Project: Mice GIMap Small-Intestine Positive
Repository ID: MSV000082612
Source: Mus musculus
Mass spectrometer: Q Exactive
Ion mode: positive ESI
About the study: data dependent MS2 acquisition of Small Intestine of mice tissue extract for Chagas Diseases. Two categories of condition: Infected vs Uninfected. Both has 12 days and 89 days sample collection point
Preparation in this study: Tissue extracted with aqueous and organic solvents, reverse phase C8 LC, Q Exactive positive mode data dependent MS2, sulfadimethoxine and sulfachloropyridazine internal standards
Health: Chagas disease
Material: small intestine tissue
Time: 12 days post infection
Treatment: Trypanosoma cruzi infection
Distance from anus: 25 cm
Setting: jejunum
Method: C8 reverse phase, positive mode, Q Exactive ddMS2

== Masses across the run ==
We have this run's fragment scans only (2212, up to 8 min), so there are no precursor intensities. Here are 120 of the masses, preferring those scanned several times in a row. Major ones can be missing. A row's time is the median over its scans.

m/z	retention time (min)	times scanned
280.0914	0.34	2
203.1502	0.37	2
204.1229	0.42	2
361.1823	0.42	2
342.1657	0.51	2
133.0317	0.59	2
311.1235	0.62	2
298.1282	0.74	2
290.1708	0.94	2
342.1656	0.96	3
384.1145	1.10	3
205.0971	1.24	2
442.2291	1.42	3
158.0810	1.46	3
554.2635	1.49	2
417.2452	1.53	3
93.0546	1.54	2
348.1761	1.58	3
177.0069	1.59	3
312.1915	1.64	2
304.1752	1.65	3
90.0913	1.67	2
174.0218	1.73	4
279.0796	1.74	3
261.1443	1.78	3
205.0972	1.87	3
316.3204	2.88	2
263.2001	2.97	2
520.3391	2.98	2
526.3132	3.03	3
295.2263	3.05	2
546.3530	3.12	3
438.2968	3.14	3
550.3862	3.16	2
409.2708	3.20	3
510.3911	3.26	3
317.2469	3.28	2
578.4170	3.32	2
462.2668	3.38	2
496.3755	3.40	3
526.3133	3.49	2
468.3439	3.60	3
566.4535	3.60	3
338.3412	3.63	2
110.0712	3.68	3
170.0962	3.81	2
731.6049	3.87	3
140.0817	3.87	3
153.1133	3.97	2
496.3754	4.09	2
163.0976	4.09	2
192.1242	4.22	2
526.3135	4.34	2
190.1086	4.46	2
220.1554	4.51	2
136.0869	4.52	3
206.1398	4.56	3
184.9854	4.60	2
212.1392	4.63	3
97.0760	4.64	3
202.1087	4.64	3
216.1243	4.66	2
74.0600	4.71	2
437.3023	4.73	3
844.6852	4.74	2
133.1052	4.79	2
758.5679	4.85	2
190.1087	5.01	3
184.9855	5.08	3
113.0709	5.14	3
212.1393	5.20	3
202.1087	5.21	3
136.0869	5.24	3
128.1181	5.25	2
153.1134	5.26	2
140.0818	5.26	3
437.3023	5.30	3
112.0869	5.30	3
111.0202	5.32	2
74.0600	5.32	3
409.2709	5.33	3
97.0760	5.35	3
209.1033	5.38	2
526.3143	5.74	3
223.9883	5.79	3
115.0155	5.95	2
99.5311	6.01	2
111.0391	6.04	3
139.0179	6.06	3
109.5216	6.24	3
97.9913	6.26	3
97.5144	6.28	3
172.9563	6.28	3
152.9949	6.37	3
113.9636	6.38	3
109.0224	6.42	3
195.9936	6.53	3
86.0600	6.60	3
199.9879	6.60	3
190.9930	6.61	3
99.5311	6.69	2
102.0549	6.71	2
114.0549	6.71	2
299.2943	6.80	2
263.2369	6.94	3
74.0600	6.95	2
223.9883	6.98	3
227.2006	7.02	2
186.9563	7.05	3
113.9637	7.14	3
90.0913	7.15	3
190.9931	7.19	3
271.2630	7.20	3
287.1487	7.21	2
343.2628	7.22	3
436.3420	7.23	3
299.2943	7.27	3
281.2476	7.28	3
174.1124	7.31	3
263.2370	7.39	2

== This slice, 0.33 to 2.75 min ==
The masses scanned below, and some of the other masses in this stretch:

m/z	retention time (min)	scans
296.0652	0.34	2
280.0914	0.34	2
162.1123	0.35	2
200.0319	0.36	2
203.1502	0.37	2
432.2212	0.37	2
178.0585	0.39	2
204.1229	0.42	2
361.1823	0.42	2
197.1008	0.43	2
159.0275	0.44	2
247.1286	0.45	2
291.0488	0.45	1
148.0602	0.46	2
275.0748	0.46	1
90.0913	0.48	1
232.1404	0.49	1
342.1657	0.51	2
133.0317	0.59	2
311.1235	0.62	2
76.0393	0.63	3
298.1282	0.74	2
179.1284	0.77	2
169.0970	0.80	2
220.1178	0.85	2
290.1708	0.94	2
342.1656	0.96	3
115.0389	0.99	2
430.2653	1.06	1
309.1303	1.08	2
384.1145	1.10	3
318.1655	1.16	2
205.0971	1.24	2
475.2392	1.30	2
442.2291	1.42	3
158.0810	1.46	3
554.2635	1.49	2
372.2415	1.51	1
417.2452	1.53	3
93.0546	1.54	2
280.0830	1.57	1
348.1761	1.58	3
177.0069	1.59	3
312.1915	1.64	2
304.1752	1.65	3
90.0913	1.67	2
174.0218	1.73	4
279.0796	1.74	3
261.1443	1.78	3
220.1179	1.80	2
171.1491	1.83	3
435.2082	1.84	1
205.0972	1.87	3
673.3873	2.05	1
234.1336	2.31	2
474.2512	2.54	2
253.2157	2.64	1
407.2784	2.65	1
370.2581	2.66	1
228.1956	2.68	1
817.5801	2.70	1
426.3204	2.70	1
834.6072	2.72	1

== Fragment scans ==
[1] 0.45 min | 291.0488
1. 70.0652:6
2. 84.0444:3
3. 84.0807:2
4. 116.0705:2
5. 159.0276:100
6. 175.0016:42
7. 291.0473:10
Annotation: Tentatively Deoxyinosine, O=c1[nH]cnc2c1ncn2C1CC(O)C(CO)O1 (C10H12N4O4, [M+K]+). Another ion of the same compound would help confirm this.
Peak assignments: 70.0652 C4H8N+; 291.0473 C10H12KN4O4+ (precursor)

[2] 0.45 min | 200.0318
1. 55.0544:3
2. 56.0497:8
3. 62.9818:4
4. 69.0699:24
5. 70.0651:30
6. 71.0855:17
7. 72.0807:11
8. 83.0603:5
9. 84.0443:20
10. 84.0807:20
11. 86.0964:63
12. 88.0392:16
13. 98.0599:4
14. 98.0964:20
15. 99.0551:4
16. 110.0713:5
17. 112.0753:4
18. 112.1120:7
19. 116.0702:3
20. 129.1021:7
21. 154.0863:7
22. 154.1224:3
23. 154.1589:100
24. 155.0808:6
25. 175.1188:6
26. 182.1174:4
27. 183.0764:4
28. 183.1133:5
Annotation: Composition C6H11KNO4+; not identified further. Another ion of the same compound would help confirm this.

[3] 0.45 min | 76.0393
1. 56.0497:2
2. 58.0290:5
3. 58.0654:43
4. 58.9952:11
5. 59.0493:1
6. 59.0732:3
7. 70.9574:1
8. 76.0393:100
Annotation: Likely formula C2H5NO2 ([M+H]+, ion C2H6NO2+).

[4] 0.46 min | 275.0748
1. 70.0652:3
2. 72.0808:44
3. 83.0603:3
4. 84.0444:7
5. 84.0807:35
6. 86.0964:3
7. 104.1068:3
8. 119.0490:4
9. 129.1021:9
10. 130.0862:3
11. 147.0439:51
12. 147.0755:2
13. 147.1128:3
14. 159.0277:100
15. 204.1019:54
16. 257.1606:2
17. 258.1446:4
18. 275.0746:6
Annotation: Elutes with scan 1, and together they fit one molecule, C10H12N4O4, as [M+K]+ there and [M+Na]+ here. Tentatively Deoxyinosine, O=c1[nH]cnc2c1ncn2C1CC(O)C(CO)O1 (C10H12N4O4, [M+Na]+). This scan alone may not settle the call.
Structure candidates for C10H12N4O4 [M+Na]+, most likely first: 0.54 Deoxyinosine, O=c1[nH]cnc2c1ncn2C1CC(O)C(CO)O1; 0.46 something else
Peak assignments: 72.0808 C4H10N+; 84.0444 C4H6NO+ (C6H6N3NaO3 lost); 84.0807 C5H10N+ (C5H2N3NaO4 lost); 159.0277 C5H4N4NaO+ (C5H8O3 lost); 275.0746 C10H12N4NaO4+ (precursor)

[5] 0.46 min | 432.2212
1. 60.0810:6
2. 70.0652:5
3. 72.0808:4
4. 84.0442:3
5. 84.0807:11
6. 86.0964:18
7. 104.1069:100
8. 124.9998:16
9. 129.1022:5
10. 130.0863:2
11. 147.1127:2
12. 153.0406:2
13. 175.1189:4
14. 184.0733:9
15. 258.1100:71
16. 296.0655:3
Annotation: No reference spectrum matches. No formula scored well. By mass alone: 104.1069 C5H14NO+, 86.0964 C5H12N+, 84.0807 C5H10N+, 60.0810 C3H10N+. Often a marker: 104.1069 (choline); isomers are possible.

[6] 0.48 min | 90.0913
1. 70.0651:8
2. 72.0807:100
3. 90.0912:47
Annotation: Tentatively Dimethylethanolamine, CN(C)CCO or a related isomer (C4H11NO, [M+H]+). Class: Organonitrogen compounds.
Structure candidates for C4H11NO [M+H]+, most likely first: 0.45 Dimethylethanolamine, CN(C)CCO; 0.55 something else
Peak assignments: 72.0807 C4H10N+ (H2O lost); 90.0912 C4H12NO+ (precursor)

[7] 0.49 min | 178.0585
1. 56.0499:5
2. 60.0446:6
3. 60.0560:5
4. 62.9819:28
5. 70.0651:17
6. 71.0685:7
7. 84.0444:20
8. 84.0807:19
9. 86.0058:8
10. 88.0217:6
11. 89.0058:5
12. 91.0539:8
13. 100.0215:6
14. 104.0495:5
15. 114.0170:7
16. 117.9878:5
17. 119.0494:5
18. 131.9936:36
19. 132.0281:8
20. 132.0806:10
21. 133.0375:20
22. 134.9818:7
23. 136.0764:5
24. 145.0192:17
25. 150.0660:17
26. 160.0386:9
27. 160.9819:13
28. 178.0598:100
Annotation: histidine, NC(Cc1c[nH]cn1)C(=O)O; C6H9N3O2, [M+Na]+. No standard was run.

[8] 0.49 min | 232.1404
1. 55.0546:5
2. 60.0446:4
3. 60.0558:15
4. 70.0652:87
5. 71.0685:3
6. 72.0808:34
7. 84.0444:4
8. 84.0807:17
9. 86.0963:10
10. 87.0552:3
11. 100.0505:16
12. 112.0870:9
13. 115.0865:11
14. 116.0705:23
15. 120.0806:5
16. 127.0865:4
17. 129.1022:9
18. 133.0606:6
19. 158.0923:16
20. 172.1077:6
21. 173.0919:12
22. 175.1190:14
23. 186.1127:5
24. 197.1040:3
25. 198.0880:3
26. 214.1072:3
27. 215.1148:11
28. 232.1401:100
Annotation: Tentatively Gly-Arg, N=C(N)NCCCC(NC(=O)CN)C(=O)O or a related isomer (C8H17N5O3, [M+H]+).
Peak assignments: 55.0546 C4H7+ (C4H11N5O3 lost); 60.0446 C2H6NO+ (C6H12N4O2 lost); 70.0652 C4H8N+ (C4H10N4O3 lost); 72.0808 C4H10N+ (C4H8N4O3 lost); 84.0444 C4H6NO+ (C4H12N4O2 lost); 84.0807 C5H10N+ (C3H8N4O3 lost); 86.0963 C5H12N+ (C3H6N4O3 lost); 100.0505 C3H6N3O+ (C5H12N2O2 lost); 112.0870 C5H10N3+ (C3H8N2O3 lost); 115.0865 C5H11N2O+ (C3H7N3O2 lost); 116.0705 C5H10NO2+ (C3H8N4O lost); 127.0865 C6H11N2O+ (C2H7N3O2 lost); 129.1022 C6H13N2O+ (C2H5N3O2 lost); 133.0606 C4H9N2O3+ (C4H9N3 lost); 158.0923 C6H12N3O2+ (C2H6N2O lost); 172.1077 C7H14N3O2+ (CH4N2O lost); 173.0919 C7H13N2O3+ (CH5N3 lost); 175.1190 C6H15N4O2+ (C2H3NO lost); 197.1040 C8H13N4O2+ (H2O + NH3 lost); 232.1401 C8H18N5O3+ (precursor)

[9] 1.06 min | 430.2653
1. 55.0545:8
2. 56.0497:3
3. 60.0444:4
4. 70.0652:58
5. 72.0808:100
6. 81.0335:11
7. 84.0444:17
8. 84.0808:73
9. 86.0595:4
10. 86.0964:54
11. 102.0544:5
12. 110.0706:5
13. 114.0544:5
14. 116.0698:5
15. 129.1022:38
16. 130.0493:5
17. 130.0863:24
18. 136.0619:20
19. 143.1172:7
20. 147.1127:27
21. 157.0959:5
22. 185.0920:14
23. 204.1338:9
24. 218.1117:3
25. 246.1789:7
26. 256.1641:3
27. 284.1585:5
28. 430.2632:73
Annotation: Tentative composition C19H36N5O6+.
Peak assignments: 55.0545 C4H7+; 60.0444 C2H6NO+; 70.0652 C4H8N+; 72.0808 C4H10N+; 81.0335 C5H5O+; 84.0444 C4H6NO+; 84.0808 C5H10N+; 86.0595 C4H8NO+; 86.0964 C5H12N+; 102.0544 C4H8NO2+; 110.0706 C5H8N3+; 114.0544 C5H8NO2+; 116.0698 C5H10NO2+; 129.1022 C6H13N2O+; 130.0493 C5H8NO3+; 130.0863 C6H12NO2+; 136.0619 C5H6N5+; 143.1172 C7H15N2O+; 147.1127 C6H15N2O2+; 185.0920 C8H13N2O3+; 204.1338 C8H18N3O3+; 430.2632 C19H36N5O6+ (precursor)

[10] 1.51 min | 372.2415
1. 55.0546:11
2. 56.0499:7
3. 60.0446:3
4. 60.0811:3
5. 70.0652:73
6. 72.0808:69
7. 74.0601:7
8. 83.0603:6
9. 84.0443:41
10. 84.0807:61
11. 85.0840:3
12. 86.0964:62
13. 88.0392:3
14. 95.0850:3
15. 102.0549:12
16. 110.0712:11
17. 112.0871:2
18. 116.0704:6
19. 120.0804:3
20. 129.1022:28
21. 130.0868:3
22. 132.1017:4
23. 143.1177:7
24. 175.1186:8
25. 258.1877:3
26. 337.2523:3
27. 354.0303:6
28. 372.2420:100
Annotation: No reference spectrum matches. No formula scored well. By mass alone: 143.1177 C7H15N2O+, 132.1017 C6H14NO2+, 129.1022 C6H13N2O+, 116.0704 C5H10NO2+, 110.0712 C5H8N3+, 102.0549 C4H8NO2+, 86.0964 C5H12N+, 84.0807 C5H10N+, 84.0443 C4H6NO+, 83.0603 C4H7N2+, 74.0601 C3H8NO+, 72.0808 C4H10N+, 70.0652 C4H8N+, 56.0499 C3H6N+, 55.0546 C4H7+. Often a marker: 86.0964 (leucine or isoleucine immonium), 84.0807 (lysine or pipecolate immonium), 84.0443 (glutamate or glutamine fragment); isomers are possible.

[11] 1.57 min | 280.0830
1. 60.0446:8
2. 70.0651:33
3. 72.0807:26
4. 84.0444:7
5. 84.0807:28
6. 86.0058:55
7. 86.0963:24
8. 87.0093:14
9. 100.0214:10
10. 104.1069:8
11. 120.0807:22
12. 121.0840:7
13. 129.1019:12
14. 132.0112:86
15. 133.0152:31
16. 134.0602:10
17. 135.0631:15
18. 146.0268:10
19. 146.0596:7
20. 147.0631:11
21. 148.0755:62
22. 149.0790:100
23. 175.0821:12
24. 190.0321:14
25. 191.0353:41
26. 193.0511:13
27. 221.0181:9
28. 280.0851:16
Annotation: Tentative composition C13H15N2O3S+. The selected precursor is its M+1 isotope peak.

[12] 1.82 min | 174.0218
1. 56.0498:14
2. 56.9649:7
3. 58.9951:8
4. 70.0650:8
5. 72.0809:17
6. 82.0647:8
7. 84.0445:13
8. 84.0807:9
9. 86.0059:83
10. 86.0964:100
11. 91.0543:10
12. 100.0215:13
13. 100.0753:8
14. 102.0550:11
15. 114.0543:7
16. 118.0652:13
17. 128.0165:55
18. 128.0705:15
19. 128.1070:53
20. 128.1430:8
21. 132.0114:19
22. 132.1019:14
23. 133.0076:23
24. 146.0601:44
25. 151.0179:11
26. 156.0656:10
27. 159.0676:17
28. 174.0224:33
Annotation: Tentative composition C6H8NO3S+.

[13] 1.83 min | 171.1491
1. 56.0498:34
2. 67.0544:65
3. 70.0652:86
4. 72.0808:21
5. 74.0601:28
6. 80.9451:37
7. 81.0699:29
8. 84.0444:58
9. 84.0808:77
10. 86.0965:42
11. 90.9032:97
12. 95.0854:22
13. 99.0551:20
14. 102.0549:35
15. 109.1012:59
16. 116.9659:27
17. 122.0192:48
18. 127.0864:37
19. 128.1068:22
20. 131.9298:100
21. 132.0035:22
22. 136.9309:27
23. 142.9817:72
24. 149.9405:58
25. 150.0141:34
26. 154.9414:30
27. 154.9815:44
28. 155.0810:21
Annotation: Tentative composition C9H19N2O+. This scan alone may not settle the call. Much of the strong signal is not assigned to this ion.

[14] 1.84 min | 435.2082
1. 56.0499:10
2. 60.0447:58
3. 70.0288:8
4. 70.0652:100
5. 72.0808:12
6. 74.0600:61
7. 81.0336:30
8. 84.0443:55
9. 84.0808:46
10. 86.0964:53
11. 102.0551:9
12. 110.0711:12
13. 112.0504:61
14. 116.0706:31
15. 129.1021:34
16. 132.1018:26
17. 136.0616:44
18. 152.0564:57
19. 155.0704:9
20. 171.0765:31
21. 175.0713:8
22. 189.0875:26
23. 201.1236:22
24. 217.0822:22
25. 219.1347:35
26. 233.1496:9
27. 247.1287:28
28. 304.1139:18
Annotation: Likely formula C17H30N4O9 ([M+H]+, ion C17H31N4O9+). Class: Polypeptides.
Peak assignments: 56.0499 C3H6N+; 60.0447 C2H6NO+; 70.0288 C3H4NO+; 70.0652 C4H8N+; 72.0808 C4H10N+; 74.0600 C3H8NO+; 81.0336 C5H5O+; 84.0443 C4H6NO+; 84.0808 C5H10N+; 86.0964 C5H12N+; 102.0551 C4H8NO2+; 110.0711 C5H8N3+; 112.0504 C4H6N3O+; 116.0706 C5H10NO2+; 129.1021 C6H13N2O+; 132.1018 C6H14NO2+; 155.0704 C8H11O3+; 171.0765 C7H11N2O3+; 175.0713 C6H11N2O4+; 189.0875 C7H13N2O4+; 201.1236 C9H17N2O3+; 217.0822 C8H13N2O5+; 219.1347 C9H19N2O4+; 233.1496 C10H21N2O4+; 247.1287 C10H19N2O5+ (C7H12N2O4 lost); 304.1139 C11H18N3O7+ (C6H13NO2 lost)

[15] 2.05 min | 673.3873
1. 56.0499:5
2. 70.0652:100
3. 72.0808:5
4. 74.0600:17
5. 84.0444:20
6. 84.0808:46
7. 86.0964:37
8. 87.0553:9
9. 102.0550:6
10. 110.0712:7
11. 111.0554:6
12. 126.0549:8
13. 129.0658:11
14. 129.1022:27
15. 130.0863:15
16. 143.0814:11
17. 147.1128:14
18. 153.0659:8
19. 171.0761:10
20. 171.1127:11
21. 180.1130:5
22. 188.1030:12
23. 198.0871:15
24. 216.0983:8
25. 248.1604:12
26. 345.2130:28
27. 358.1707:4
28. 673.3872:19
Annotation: Tentative composition C29H53N8O10+. Another ion of the same compound would help confirm this.
Peak assignments: 56.0499 C3H6N+; 70.0652 C4H8N+; 72.0808 C4H10N+; 74.0600 C3H8NO+; 84.0444 C4H6NO+; 84.0808 C5H10N+; 86.0964 C5H12N+; 87.0553 C3H7N2O+; 102.0550 C4H8NO2+; 110.0712 C5H8N3+; 111.0554 C5H7N2O+; 126.0549 C6H8NO2+; 129.0658 C5H9N2O2+; 129.1022 C6H13N2O+; 130.0863 C6H12NO2+; 143.0814 C6H11N2O2+; 147.1128 C6H15N2O2+; 153.0659 C7H9N2O2+; 171.0761 C7H11N2O3+; 171.1127 C8H15N2O2+; 180.1130 C9H14N3O+; 188.1030 C7H14N3O3+; 198.0871 C8H12N3O3+; 248.1604 C10H22N3O4+; 673.3872 C29H53N8O10+ (precursor)

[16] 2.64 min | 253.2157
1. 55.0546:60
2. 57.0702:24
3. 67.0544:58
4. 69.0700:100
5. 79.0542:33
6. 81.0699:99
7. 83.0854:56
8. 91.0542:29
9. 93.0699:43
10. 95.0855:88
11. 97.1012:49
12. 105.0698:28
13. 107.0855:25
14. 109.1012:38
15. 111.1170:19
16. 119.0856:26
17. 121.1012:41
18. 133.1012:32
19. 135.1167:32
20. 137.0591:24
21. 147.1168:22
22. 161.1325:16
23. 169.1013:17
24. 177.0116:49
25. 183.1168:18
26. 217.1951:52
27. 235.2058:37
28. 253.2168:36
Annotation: Composition C16H29O2+; not identified further.
Peak assignments: 55.0546 C4H7+ (C12H22O2 lost); 57.0702 C4H9+ (C12H20O2 lost); 67.0544 C5H7+ (C11H22O2 lost); 69.0700 C5H9+ (C11H20O2 lost); 79.0542 C6H7+ (C10H22O2 lost); 81.0699 C6H9+ (C10H20O2 lost); 83.0854 C6H11+ (C10H18O2 lost); 91.0542 C7H7+; 93.0699 C7H9+ (C9H20O2 lost); 95.0855 C7H11+ (C9H18O2 lost); 97.1012 C7H13+ (C9H16O2 lost); 105.0698 C8H9+; 107.0855 C8H11+ (C8H18O2 lost); 109.1012 C8H13+ (C8H16O2 lost); 111.1170 C8H15+ (C8H14O2 lost); 119.0856 C9H11+; 121.1012 C9H13+ (C7H16O2 lost); 133.1012 C10H13+; 135.1167 C10H15+ (C6H14O2 lost); 217.1951 C16H25+ (2 H2O lost); 235.2058 C16H27O+ (H2O lost); 253.2168 C16H29O2+ (precursor)

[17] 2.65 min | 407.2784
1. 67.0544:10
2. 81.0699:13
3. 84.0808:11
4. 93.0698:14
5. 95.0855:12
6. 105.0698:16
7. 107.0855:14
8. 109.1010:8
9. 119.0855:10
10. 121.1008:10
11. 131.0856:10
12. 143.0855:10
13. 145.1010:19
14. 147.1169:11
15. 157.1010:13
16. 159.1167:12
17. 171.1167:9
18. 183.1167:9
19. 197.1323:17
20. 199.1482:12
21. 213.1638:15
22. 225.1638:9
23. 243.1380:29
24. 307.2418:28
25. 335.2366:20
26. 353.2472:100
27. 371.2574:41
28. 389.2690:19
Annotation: [M+H]+, C24H38O5, CC(CCC(=O)O)C1CCC2C3C(O)CC4CC(O)CCC4(C)C3CC(=O)C12C, 3-alpha-7-beta-12-keto [level 2].
Peak assignments: 81.0699 C6H9+; 93.0698 C7H9+; 95.0855 C7H11+; 105.0698 C8H9+; 107.0855 C8H11+; 109.1010 C8H13+; 119.0855 C9H11+; 121.1008 C9H13+; 131.0856 C10H11+; 143.0855 C11H11+; 145.1010 C11H13+; 147.1169 C11H15+; 157.1010 C12H13+; 159.1167 C12H15+; 171.1167 C13H15+; 183.1167 C14H15+; 197.1323 C15H17+; 199.1482 C15H19+; 213.1638 C16H21+ (C8H18O5 lost); 307.2418 C23H31+; 335.2366 C24H31O+; 353.2472 C24H33O2+ (3 H2O lost); 371.2574 C24H35O3+ (2 H2O lost); 389.2690 C24H37O4+ (H2O lost)

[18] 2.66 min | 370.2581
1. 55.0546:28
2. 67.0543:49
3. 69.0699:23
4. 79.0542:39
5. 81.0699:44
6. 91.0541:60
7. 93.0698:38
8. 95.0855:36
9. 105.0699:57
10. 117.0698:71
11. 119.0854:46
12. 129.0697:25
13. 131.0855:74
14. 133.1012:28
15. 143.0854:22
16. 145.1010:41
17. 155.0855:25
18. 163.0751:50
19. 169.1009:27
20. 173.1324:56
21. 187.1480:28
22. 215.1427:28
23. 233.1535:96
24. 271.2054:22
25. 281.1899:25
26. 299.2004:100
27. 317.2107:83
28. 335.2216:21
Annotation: [M+NH4]+ of C20H32O5: Prostaglandin E2, CCCCCC(O)C=CC1C(O)CC(=O)C1CC=CCCCC(=O)O, or an isomer much like it.
Structure candidates for C20H32O5 [M+NH4]+, most likely first: 0.34 Prostaglandin E2, CCCCCC(O)C=CC1C(O)CC(=O)C1CC=CCCCC(=O)O; 0.06 PGI2, CCCCCC(O)C=CC1C(O)CC2OC(=CCCCC(=O)O)CC21; 0.06 CCCCCC=CCC(O)C=CC1C(=O)CC(O)C1CCCC(=O)O; 0.04 CCCCC(O)CC=CC1C(O)CC(=O)C1CC=CCCCC(=O)O; 0.03 CCCCCC(O)C=CC1C(O)CC2OCC(=CCCCC(=O)O)C21; 0.47 something else
Peak assignments: 55.0546 C4H7+; 67.0543 C5H7+; 69.0699 C5H9+; 79.0542 C6H7+; 81.0699 C6H9+; 91.0541 C7H7+; 93.0698 C7H9+; 95.0855 C7H11+; 105.0699 C8H9+; 117.0698 C9H9+; 119.0854 C9H11+; 129.0697 C10H9+; 131.0855 C10H11+; 133.1012 C10H13+; 143.0854 C11H11+; 145.1010 C11H13+; 155.0855 C12H11+; 163.0751 C10H11O2+; 169.1009 C13H13+; 173.1324 C13H17+; 187.1480 C14H19+; 271.2054 C19H27O+; 281.1899 C20H25O+; 299.2004 C20H27O2+; 317.2107 C20H29O3+ (2 H2O + NH3 lost); 335.2216 C20H31O4+ (H2O + NH3 lost)

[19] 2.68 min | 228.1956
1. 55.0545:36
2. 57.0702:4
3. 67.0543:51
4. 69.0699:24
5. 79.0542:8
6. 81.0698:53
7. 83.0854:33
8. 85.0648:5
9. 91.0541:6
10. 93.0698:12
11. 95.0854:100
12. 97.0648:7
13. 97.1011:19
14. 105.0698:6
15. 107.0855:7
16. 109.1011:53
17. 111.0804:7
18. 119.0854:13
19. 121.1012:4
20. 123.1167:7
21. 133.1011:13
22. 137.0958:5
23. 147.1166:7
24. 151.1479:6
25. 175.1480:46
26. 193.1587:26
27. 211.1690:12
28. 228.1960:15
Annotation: Composition C13H26NO2+; not identified further.
Peak assignments: 55.0545 C4H7+ (C9H19NO2 lost); 57.0702 C4H9+ (C9H17NO2 lost); 67.0543 C5H7+ (C8H19NO2 lost); 69.0699 C5H9+ (C8H17NO2 lost); 79.0542 C6H7+; 81.0698 C6H9+ (C7H17NO2 lost); 83.0854 C6H11+ (C7H15NO2 lost); 85.0648 C5H9O+ (C8H17NO lost); 91.0541 C7H7+; 93.0698 C7H9+; 95.0854 C7H11+ (C6H15NO2 lost); 97.0648 C6H9O+ (C7H17NO lost); 97.1011 C7H13+ (C6H13NO2 lost); 105.0698 C8H9+; 107.0855 C8H11+; 109.1011 C8H13+ (C5H13NO2 lost); 111.0804 C7H11O+ (C6H15NO lost); 119.0854 C9H11+; 121.1012 C9H13+; 123.1167 C9H15+ (C4H11NO2 lost); 133.1011 C10H13+; 147.1166 C11H15+; 151.1479 C11H19+ (C2H7NO2 lost); 175.1480 C13H19+ (2 H2O + NH3 lost); 193.1587 C13H21O+ (H2O + NH3 lost); 211.1690 C13H23O2+ (NH3 lost); 228.1960 C13H26NO2+ (precursor)

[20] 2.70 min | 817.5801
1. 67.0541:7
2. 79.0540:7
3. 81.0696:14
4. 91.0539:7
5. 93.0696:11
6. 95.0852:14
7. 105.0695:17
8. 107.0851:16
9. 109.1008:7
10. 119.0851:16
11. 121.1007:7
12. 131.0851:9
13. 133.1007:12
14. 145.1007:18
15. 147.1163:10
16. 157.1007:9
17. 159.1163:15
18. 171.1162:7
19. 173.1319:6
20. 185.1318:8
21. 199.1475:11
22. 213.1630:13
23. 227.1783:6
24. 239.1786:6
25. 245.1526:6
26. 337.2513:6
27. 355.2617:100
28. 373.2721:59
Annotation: Composition C48H81O10+; not identified further.
Peak assignments: 67.0541 C5H7+; 79.0540 C6H7+; 81.0696 C6H9+; 91.0539 C7H7+; 93.0696 C7H9+; 95.0852 C7H11+; 105.0695 C8H9+; 107.0851 C8H11+; 109.1008 C8H13+; 119.0851 C9H11+; 121.1007 C9H13+; 131.0851 C10H11+; 133.1007 C10H13+; 145.1007 C11H13+; 147.1163 C11H15+; 157.1007 C12H13+; 159.1163 C12H15+; 171.1162 C13H15+; 173.1319 C13H17+; 185.1318 C14H17+; 199.1475 C15H19+; 213.1630 C16H21+; 239.1786 C18H23+; 245.1526 C16H21O2+; 337.2513 C24H33O+; 355.2617 C24H35O2+; 373.2721 C24H37O3+

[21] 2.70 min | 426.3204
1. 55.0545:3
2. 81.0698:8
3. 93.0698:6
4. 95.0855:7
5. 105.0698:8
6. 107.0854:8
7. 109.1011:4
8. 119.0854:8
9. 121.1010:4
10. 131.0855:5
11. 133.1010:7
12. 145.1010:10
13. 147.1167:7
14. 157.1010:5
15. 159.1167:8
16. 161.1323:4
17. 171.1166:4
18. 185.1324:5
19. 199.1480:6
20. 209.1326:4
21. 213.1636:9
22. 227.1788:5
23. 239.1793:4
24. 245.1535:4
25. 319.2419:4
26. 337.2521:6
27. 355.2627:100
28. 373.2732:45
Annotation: Putatively cholic acid (C24H40O5, [M+NH4]+): C1CC(C(C)CCC(=O)O)C2(C)C(O)CC3C(C(O)CC4CC(O)CCC43C)C12.
Peak assignments: 55.0545 C4H7+; 81.0698 C6H9+; 93.0698 C7H9+; 95.0855 C7H11+; 105.0698 C8H9+; 107.0854 C8H11+; 109.1011 C8H13+; 119.0854 C9H11+; 121.1010 C9H13+; 131.0855 C10H11+; 133.1010 C10H13+; 145.1010 C11H13+; 147.1167 C11H15+; 157.1010 C12H13+; 159.1167 C12H15+; 161.1323 C12H17+; 171.1166 C13H15+; 185.1324 C14H17+; 199.1480 C15H19+; 209.1326 C16H17+; 213.1636 C16H21+; 227.1788 C17H23+; 337.2521 C24H33O+; 355.2627 C24H35O2+; 373.2732 C24H37O3+ (2 H2O + NH3 lost)

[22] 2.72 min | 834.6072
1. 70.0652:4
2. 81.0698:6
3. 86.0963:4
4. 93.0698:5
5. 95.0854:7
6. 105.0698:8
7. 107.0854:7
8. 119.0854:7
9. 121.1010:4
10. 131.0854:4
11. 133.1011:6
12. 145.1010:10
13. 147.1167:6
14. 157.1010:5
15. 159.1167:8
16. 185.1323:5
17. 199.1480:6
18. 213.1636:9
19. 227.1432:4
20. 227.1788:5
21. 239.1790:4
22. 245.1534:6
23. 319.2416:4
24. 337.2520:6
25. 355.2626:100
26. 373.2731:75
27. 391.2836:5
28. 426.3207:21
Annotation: Comes out with scan 21, and the two masses fit one molecule, C24H40O5, as [M+NH4]+ there and [2M+NH4]+ here. Tentatively cholic acid, CC(CCC(=O)O)C1CCC2C3C(O)CC4CC(O)CCC4(C)C3CC(O)C12C (C24H40O5, [2M+NH4]+). Another ion of the same compound would help confirm this.
Peak assignments: 81.0698 C6H9+; 86.0963 C5H12N+; 93.0698 C7H9+; 95.0854 C7H11+; 105.0698 C8H9+; 107.0854 C8H11+; 119.0854 C9H11+; 131.0854 C10H11+; 133.1011 C10H13+; 145.1010 C11H13+; 147.1167 C11H15+; 157.1010 C12H13+; 159.1167 C12H15+; 185.1323 C14H17+; 199.1480 C15H19+; 213.1636 C16H21+; 227.1788 C17H23+; 245.1534 C16H21O2+; 319.2416 C24H31+; 337.2520 C24H33O+; 355.2626 C24H35O2+; 373.2731 C24H37O3+; 391.2836 C24H39O4+; 426.3207 C24H44NO5+

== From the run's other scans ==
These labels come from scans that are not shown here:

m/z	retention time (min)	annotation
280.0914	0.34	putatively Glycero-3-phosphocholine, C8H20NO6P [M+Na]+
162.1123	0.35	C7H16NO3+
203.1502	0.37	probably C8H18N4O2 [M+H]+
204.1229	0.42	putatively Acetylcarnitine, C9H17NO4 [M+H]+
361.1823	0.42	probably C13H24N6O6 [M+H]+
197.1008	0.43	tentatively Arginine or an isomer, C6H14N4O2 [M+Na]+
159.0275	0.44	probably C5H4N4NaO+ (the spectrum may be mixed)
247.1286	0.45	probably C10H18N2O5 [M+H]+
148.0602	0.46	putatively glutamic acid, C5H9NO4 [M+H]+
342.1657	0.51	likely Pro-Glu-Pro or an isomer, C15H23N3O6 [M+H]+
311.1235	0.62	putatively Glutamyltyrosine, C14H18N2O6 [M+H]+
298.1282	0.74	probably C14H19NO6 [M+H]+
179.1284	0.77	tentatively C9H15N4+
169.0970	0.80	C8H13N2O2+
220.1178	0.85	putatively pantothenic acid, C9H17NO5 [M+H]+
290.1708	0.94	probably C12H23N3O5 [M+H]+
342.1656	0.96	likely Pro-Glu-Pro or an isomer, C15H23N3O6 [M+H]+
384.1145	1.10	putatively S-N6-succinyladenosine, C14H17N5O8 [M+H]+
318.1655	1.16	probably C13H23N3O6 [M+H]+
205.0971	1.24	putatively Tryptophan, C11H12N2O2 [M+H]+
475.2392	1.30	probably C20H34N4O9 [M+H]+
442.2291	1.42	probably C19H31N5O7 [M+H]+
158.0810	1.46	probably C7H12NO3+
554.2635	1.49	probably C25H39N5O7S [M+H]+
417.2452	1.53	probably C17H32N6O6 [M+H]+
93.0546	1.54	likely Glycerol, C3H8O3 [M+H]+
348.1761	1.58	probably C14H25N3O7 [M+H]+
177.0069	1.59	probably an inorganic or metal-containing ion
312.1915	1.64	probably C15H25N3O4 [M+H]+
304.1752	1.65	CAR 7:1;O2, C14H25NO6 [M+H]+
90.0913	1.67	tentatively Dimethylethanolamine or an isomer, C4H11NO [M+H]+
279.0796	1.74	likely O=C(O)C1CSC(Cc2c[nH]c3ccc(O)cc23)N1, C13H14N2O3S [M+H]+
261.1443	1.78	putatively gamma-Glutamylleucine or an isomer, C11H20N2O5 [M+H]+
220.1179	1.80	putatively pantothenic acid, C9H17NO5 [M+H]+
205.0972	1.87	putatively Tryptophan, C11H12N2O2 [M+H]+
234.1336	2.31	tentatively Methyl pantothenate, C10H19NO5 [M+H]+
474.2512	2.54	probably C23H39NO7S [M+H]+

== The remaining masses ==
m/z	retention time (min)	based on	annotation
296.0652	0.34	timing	probably [M+K]+ of the molecule that gives 280.0914 (putatively Glycero-3-phosphocholine)
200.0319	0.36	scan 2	probably C6H11KNO4+
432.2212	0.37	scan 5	unlabelled
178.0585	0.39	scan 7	likely histidine, C6H9N3O2 [M+Na]+
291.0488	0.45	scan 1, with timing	probably [M+K]+ of the molecule that gives 275.0748 (tentatively Deoxyinosine)
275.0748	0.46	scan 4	tentatively Deoxyinosine, C10H12N4O4 [M+Na]+
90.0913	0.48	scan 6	tentatively Dimethylethanolamine or an isomer, C4H11NO [M+H]+
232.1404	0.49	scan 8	tentatively Gly-Arg or an isomer, C8H17N5O3 [M+H]+
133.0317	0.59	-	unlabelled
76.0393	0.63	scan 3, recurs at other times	probably C2H5NO2 [M+H]+ (perhaps background, or a peak's tail)
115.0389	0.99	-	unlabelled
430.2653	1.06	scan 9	tentatively C19H36N5O6+
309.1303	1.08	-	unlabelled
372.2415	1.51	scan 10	unlabelled
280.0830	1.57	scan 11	perhaps an isotope peak of C13H15N2O3S+
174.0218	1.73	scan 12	tentatively C6H8NO3S+
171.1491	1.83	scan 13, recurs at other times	tentatively C9H19N2O+ (the spectrum may be mixed) (perhaps background, or a peak's tail)
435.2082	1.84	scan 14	probably C17H30N4O9 [M+H]+
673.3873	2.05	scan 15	tentatively C29H53N8O10+
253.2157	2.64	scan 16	C16H29O2+
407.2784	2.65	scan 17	putatively 3-alpha-7-beta-12-keto, C24H38O5 [M+H]+
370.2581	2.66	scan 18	Prostaglandin E2 or an isomer, C20H32O5 [M+NH4]+
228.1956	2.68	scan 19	C13H26NO2+
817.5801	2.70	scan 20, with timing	probably [2M+H]+ of the molecule that gives 426.3204 (putatively cholic acid)
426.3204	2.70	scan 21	putatively cholic acid, C24H40O5 [M+NH4]+
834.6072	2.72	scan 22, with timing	probably [2M+NH4]+ of the molecule that gives 426.3204 (putatively cholic acid)

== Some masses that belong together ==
- At 0.34 min, 2 masses probably come from one molecule, putatively Glycero-3-phosphocholine (C8H20NO6P): 280.0914 [M+Na]+ and 296.0652 [M+K]+.
- At 0.46 min, 2 masses probably come from one molecule, tentatively Deoxyinosine (C10H12N4O4): 275.0748 [M+Na]+ and 291.0488 [M+K]+.
- At 2.70 min, 3 masses probably come from one molecule, putatively cholic acid (C24H40O5): 426.3204 [M+NH4]+, 817.5801 [2M+H]+ and 834.6072 [2M+NH4]+.